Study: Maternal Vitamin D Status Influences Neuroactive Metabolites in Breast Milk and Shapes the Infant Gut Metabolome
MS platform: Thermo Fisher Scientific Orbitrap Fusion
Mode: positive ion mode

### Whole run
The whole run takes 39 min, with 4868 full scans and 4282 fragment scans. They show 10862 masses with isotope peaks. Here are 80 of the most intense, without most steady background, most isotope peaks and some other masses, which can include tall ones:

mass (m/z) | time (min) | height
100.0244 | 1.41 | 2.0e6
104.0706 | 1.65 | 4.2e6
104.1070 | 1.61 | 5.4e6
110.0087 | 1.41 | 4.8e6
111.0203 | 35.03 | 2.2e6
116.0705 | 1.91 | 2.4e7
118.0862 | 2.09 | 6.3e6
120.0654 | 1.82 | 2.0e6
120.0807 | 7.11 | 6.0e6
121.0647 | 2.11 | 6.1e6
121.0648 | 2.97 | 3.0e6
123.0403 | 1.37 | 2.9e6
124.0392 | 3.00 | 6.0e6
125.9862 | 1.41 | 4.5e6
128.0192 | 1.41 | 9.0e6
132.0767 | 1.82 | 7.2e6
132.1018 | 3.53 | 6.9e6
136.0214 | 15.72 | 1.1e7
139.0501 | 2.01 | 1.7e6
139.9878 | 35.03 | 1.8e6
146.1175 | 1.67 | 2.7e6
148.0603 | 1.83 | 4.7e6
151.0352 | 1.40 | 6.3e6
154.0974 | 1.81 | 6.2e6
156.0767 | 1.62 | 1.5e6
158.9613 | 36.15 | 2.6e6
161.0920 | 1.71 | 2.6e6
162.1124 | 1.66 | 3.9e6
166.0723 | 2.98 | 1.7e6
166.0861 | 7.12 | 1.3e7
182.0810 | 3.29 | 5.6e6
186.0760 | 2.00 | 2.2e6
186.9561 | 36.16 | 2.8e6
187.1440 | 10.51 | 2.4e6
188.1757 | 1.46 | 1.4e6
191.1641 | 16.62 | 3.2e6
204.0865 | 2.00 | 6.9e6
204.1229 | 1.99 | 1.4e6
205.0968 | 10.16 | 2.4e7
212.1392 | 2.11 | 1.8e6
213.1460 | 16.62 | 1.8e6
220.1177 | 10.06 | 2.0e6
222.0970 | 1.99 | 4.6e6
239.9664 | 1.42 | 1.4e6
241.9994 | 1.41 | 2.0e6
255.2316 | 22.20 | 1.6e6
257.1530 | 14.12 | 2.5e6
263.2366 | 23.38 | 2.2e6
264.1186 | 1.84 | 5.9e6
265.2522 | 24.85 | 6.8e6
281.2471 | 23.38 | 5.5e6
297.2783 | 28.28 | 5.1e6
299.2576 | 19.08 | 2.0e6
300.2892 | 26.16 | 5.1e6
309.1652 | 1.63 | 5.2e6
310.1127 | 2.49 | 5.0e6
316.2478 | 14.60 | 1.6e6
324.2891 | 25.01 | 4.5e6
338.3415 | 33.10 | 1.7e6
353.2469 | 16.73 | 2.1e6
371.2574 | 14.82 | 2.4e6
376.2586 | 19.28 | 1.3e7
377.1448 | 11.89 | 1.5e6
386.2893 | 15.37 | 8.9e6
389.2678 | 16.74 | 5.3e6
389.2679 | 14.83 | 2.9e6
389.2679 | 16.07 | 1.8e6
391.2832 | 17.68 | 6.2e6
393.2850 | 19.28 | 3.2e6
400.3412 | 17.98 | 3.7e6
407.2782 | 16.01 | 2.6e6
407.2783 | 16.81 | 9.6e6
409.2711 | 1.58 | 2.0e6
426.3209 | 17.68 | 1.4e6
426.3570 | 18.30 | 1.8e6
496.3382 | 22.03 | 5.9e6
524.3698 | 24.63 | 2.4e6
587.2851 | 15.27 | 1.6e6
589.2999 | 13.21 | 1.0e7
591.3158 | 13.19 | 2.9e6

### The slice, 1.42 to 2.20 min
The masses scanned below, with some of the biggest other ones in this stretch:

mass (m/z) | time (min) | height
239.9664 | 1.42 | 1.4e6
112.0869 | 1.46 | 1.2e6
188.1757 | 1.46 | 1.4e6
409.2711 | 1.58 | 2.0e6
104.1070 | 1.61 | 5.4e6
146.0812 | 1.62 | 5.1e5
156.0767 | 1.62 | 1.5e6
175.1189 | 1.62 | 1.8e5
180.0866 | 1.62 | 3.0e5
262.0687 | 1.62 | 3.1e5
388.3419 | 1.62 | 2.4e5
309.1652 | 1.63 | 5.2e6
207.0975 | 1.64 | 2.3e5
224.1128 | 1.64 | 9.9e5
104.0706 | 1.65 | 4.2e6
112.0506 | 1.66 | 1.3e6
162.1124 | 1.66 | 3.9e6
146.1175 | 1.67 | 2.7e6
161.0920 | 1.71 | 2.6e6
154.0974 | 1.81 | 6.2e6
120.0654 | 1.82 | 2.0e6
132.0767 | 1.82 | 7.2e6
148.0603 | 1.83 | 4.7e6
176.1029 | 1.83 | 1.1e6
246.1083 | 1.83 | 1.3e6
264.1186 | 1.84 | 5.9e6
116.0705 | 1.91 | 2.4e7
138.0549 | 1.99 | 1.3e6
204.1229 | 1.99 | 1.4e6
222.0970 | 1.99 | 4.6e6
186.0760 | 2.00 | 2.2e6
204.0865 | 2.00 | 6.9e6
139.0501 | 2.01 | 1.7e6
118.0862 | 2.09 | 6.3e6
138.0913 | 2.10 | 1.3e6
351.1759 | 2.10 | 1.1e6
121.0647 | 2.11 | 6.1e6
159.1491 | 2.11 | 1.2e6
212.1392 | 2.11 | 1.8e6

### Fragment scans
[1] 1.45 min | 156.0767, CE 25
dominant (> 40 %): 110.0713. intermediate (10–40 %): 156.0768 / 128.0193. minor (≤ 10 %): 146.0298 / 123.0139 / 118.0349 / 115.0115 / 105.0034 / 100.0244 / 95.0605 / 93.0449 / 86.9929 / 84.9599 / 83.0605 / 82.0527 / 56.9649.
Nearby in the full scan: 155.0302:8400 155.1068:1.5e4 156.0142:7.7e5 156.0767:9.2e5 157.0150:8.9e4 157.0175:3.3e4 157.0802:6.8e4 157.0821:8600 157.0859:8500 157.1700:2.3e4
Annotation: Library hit: histidine; C6H9N3O2; [M+H]+; NC(Cc1cnc[nH]1)C(=O)O.

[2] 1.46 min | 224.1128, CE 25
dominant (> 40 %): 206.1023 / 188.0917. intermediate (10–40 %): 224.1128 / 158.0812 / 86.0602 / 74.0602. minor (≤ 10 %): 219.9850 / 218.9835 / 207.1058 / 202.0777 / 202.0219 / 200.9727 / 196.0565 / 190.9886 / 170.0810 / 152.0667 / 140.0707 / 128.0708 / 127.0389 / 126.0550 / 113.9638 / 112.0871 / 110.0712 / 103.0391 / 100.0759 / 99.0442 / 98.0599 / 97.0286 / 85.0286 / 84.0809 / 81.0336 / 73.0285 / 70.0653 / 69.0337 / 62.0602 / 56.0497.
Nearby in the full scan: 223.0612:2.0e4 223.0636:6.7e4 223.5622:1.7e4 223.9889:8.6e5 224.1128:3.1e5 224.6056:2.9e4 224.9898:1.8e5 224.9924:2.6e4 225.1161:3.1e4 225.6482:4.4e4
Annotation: Likely formula C8H17NO6 ([M+H]+, ion C8H18NO6+). Class: Organooxygen compounds.
Ranked candidates for C8H17NO6 [M+H]+:
  O=CC(NCCO)C(O)C(O)C(O)CO (in silico), p=12%
  3-(2-hydroxyethylamino)-6-(hydroxymethyl)oxane-2,4,5-triol, OCCNC1C(O)OC(CO)C(O)C1O, p=7%
  OCCNCC1OC(O)(CO)C(O)C1O, p=4%
  something else, p=77%

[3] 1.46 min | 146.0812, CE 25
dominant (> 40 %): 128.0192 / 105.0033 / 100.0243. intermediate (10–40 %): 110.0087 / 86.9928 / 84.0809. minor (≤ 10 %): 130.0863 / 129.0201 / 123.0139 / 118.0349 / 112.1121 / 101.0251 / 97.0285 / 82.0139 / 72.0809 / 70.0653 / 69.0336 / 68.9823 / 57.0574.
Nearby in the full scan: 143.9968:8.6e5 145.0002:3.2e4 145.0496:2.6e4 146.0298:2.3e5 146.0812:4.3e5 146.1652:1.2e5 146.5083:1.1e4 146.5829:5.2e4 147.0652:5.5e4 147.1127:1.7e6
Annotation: Tentative composition C6H12NO3+. Much of the strong signal is not assigned to this ion. The spectrum may be mixed.

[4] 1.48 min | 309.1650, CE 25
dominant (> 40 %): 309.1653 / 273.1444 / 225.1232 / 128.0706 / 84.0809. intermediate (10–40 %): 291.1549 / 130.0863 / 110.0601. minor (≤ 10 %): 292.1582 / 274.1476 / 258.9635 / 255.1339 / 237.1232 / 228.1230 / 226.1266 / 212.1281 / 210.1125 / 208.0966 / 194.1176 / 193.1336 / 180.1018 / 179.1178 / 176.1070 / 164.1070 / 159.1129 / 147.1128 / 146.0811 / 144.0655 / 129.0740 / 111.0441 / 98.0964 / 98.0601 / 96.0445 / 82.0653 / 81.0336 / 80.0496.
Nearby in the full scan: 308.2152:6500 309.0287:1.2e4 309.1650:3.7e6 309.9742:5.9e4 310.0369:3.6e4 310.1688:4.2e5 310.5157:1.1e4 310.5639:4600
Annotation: fructosyl-lysine, C12H24N2O7, [M+H]+, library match (level 2). SMILES NC(CCCCNCC(=O)C(O)C(O)C(O)CO)C(=O)O. (Organic acids and derivatives / Carboxylic acids and derivatives)

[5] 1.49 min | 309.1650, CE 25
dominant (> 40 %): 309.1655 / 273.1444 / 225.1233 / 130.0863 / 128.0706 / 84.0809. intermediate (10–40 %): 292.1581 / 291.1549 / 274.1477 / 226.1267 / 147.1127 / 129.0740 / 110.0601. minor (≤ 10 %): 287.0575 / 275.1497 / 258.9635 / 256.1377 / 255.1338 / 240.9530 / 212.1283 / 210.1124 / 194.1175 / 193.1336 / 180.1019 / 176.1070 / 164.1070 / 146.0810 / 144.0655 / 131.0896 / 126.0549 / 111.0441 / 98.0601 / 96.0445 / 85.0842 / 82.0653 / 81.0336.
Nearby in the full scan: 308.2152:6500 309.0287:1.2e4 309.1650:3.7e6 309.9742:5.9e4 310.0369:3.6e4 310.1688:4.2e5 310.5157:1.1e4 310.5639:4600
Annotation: Putatively fructosyl-lysine (C12H24N2O7, [M+H]+): NC(CCCCNCC(=O)C(O)C(O)C(O)CO)C(=O)O. Belongs to Organic acids and derivatives > Carboxylic acids and derivatives.

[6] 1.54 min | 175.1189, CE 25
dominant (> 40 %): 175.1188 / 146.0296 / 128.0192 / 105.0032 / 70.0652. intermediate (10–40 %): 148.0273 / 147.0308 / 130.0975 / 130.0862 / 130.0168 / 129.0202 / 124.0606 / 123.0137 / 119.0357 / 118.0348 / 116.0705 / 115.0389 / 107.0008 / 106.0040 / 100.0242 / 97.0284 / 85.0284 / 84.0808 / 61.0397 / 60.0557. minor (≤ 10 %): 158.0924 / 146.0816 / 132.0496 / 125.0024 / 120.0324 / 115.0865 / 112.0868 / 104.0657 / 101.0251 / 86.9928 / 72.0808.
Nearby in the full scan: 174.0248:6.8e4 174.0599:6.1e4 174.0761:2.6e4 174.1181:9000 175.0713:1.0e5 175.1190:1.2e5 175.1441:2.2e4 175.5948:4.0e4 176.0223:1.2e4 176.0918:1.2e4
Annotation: Tentative composition C6H15N4O2+. May be an in-source fragment. The spectrum may be mixed.

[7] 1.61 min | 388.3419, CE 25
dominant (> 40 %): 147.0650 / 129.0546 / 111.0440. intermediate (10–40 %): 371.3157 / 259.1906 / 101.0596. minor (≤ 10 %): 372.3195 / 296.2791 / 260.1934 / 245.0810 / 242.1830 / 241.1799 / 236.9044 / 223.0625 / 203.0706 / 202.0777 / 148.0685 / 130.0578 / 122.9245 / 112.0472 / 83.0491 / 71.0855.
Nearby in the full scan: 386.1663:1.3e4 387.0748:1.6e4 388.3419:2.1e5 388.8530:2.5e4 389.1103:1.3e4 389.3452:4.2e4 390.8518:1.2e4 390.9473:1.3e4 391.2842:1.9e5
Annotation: Di(2-ethylhexyl) adipate, CCCCC(CC)COC(=O)CCCCC(=O)OCC(CC)CCCC or a close isomer (C22H42O4, [M+NH4]+).
Ranked candidates for C22H42O4 [M+NH4]+:
  Di(2-ethylhexyl) adipate, CCCCC(CC)COC(=O)CCCCC(=O)OCC(CC)CCCC, p=46%
  something else, p=54%

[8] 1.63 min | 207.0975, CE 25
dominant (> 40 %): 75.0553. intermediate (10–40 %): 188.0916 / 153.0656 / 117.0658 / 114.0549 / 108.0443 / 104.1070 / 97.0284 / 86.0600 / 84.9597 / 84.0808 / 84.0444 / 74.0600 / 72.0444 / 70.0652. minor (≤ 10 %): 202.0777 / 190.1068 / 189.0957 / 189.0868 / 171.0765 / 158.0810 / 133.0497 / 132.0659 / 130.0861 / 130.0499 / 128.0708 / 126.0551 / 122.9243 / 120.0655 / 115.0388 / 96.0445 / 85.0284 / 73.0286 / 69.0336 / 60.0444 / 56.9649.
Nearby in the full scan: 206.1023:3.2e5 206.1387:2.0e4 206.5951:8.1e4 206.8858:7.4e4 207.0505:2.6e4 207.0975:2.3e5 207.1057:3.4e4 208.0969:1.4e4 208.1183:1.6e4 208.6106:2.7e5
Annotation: Likely formula C7H14N2O5 ([M+H]+, ion C7H15N2O5+).
Ranked candidates for C7H14N2O5 [M+H]+:
  NCC(=O)NC1OC(CO)C(O)C1O, p=17%
  NCC(=O)NC1OCC(O)C(O)C1O (in silico), p=7%
  NC(=O)CNC1OC(CO)C(O)C1O, p=3%
  1-[3,4-dihydroxy-5-(hydroxymethyl)oxolan-2-yl]-3-methylurea, CNC(=O)NC1OC(CO)C(O)C1O, p=3%
  something else, p=70%

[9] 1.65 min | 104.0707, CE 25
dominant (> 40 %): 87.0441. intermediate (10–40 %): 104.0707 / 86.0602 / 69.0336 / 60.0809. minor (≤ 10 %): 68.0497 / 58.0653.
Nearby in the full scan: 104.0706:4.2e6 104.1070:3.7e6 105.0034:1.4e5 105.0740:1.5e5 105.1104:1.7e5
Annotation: Likely formula C4H9NO2 ([M+H]+, ion C4H10NO2+).
Ranked candidates for C4H9NO2 [M+H]+:
  gamma-Aminobutyric acid, NCCCC(=O)O, p=37%
  something else, p=63%

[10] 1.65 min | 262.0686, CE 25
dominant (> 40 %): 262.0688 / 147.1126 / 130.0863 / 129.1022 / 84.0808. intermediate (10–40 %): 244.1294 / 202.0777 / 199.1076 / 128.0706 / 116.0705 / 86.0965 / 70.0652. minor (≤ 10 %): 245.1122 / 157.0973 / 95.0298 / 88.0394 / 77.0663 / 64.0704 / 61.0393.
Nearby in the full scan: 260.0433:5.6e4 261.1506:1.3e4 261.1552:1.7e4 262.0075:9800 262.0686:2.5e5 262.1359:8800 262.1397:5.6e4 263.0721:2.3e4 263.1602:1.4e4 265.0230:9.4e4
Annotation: Elutes with scan 2, and together they fit one molecule, C8H17NO6, as [M+H]+ there and [M+K]+ here. Without that clue: Low-mass fragments fit 129.1022 C6H13N2O+, 128.0706 C6H10NO2+, 116.0705 C5H10NO2+, 84.0808 C5H10N+, 70.0652 C4H8N+. Commonly read as 84.0808 (lysine or pipecolate immonium), 70.0652 (proline immonium), though other structures fit.

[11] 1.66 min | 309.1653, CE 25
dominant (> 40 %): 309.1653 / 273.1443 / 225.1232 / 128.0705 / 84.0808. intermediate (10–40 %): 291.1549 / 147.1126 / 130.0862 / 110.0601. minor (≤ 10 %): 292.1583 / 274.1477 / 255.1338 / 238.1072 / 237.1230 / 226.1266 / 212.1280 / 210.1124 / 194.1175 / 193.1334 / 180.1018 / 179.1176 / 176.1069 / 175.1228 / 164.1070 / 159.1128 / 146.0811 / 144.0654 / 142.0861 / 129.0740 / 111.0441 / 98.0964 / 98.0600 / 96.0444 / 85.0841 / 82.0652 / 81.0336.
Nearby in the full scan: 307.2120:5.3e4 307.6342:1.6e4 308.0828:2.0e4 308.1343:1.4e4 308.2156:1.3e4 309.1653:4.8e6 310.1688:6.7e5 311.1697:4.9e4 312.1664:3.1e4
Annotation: Fragment formulas: 273.1443 C12H21N2O5+, 225.1232 C11H17N2O3+, 128.0705 C6H10NO2+. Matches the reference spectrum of fructosyl-lysine. Formula C12H24N2O7, ion [M+H]+, structure NC(CCCCNCC(=O)C(O)C(O)C(O)CO)C(=O)O.

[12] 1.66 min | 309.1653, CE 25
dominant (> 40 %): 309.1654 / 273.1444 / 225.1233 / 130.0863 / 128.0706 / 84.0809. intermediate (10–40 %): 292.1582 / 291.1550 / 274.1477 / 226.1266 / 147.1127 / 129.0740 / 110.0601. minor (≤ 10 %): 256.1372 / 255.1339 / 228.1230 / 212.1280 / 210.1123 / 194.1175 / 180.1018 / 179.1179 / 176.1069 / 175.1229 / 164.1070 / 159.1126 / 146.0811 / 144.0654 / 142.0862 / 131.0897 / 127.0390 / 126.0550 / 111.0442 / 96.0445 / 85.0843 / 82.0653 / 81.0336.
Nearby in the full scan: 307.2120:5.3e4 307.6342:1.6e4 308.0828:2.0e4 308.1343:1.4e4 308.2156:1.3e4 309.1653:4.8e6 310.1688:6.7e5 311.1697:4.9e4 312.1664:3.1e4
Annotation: Neutral formula C12H24N2O7 ([M+H]+); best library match fructosyl-lysine, SMILES NC(CCCCNCC(=O)C(O)C(O)C(O)CO)C(=O)O. Belongs to Organic acids and derivatives / Carboxylic acids and derivatives.

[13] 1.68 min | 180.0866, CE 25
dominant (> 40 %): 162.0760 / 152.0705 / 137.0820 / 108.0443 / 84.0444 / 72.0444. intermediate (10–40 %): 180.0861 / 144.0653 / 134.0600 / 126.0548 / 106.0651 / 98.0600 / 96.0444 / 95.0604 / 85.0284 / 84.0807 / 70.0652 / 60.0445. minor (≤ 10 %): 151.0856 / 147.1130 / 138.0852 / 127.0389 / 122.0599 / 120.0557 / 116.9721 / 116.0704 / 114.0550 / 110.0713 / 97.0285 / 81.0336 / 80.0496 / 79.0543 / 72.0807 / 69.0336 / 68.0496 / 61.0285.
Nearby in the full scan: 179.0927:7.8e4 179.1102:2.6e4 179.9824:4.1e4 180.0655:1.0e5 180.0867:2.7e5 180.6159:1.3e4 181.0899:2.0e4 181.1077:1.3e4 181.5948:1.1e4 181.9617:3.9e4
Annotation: Likely formula C6H13NO5 ([M+H]+, ion C6H14NO5+).
Ranked candidates for C6H13NO5 [M+H]+:
  5-[(1S)-1,2-dihydroxyethyl]pyrrolidine-2,3,4-triol, OCC(O)C1NC(O)C(O)C1O, p=4%
  Glucosamine, NC1C(O)OC(CO)C(O)C1O, p=4%
  Nojirimycin, OCC1NC(O)C(O)C(O)C1O, p=4%
  2-amino-3,4,5,6-tetrahydroxyhexanal, NC(C=O)C(O)C(O)C(O)CO, p=3%
  something else, p=85%

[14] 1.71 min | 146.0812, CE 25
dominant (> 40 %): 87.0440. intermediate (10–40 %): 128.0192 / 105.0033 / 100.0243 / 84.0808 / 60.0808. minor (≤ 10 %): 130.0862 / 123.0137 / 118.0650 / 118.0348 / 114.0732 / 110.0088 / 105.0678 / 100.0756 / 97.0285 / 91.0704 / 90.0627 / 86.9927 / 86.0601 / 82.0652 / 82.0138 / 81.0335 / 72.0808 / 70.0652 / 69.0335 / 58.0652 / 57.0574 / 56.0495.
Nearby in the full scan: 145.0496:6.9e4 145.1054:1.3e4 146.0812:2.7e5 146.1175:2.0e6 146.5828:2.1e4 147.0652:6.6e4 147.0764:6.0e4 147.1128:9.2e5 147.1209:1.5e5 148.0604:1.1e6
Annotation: Composition C6H12NO3+; not identified further. May be an in-source fragment.

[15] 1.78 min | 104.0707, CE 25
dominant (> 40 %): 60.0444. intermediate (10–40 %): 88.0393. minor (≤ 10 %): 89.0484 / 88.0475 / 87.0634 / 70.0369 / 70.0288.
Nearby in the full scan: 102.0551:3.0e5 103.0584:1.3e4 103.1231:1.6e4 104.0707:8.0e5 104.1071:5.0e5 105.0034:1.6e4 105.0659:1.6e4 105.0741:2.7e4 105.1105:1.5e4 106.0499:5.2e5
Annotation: Composition C4H10NO2+; not identified further.

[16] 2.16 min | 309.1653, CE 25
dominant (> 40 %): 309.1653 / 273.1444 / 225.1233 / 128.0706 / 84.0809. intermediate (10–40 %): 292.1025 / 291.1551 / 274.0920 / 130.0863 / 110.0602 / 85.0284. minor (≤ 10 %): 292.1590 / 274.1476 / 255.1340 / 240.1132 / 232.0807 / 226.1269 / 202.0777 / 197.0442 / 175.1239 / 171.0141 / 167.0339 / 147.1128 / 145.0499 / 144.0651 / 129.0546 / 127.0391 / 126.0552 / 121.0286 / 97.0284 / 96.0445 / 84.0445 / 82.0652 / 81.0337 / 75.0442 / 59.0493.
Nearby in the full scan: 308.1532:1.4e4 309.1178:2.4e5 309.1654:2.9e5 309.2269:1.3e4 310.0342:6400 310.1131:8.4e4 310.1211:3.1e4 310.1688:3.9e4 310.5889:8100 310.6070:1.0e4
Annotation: Losses: H2O (water) to 291.1551, H4O2 (two waters) to 273.1444. [M+H]+ of C12H24N2O7. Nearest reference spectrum fructosyl-lysine, C(O)(C(=O)CNCCCCC(N)C(=O)O)C(O)C(O)CO; the fit is partial, so an isomer is as likely. Class: Organic acids and derivatives / Carboxylic acids and derivatives.

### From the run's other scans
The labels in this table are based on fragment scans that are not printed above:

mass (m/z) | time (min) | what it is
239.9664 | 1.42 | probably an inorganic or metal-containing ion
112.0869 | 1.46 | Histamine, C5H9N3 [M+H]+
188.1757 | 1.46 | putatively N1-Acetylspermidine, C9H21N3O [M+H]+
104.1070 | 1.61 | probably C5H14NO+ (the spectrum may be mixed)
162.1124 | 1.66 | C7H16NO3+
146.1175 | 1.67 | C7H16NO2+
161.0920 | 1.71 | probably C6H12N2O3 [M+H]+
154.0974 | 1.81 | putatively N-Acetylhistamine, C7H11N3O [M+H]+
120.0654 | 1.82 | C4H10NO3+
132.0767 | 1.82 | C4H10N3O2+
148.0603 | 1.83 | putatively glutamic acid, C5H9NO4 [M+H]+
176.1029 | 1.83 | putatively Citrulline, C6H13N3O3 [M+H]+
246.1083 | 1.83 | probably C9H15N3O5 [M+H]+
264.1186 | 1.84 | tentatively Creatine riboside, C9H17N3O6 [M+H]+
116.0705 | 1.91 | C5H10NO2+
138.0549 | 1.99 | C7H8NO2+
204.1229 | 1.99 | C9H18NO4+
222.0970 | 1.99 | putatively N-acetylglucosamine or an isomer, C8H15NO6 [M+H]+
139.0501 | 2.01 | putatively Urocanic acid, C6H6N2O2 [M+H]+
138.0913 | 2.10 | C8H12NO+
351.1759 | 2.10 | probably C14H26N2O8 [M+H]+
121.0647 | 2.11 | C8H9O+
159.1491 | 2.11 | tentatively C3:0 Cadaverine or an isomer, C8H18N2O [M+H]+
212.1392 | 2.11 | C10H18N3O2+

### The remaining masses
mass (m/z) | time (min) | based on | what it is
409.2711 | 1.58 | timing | probably [M+K]+ of the molecule that gives 388.3419 (Di(2-ethylhexyl) adipate or an isomer), usually a lab contaminant
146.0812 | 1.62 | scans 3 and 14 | tentatively C6H12NO3+ (the spectrum may be mixed)
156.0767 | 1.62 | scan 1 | putatively histidine, C6H9N3O2 [M+H]+
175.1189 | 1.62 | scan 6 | tentatively C6H15N4O2+ (the spectrum may be mixed)
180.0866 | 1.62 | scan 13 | probably C6H13NO5 [M+H]+
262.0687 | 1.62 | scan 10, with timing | probably [M+K]+ of the molecule that gives 224.1128 (C8H17NO6)
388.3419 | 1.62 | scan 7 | Di(2-ethylhexyl) adipate or an isomer, C22H42O4 [M+NH4]+, usually a lab contaminant
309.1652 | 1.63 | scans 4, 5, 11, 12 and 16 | putatively fructosyl-lysine, C12H24N2O7 [M+H]+
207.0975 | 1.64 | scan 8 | probably C7H14N2O5 [M+H]+
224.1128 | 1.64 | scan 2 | probably C8H17NO6 [M+H]+
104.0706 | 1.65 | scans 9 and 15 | probably C4H9NO2 [M+H]+
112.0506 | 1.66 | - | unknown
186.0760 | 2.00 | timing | probably [M+H-2H2O]+ of the molecule that gives 222.0970 (putatively N-acetylglucosamine or an isomer)
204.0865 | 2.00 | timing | probably [M+H-H2O]+ of the molecule that gives 222.0970 (putatively N-acetylglucosamine or an isomer)
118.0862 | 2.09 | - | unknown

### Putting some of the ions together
- At 1.62 min, 2 masses probably come from one molecule, Di(2-ethylhexyl) adipate or an isomer (C22H42O4), usually a lab contaminant: 388.3419 [M+NH4]+ and 409.2711 [M+K]+.
- At 1.64 min, 2 masses probably come from one molecule, C8H17NO6: 224.1128 [M+H]+ and 262.0687 [M+K]+.
- At 1.99 min, 3 masses probably come from one molecule, putatively N-acetylglucosamine or an isomer (C8H15NO6): 222.0970 [M+H]+, 204.0865 [M+H-H2O]+ and 186.0760 [M+H-2H2O]+.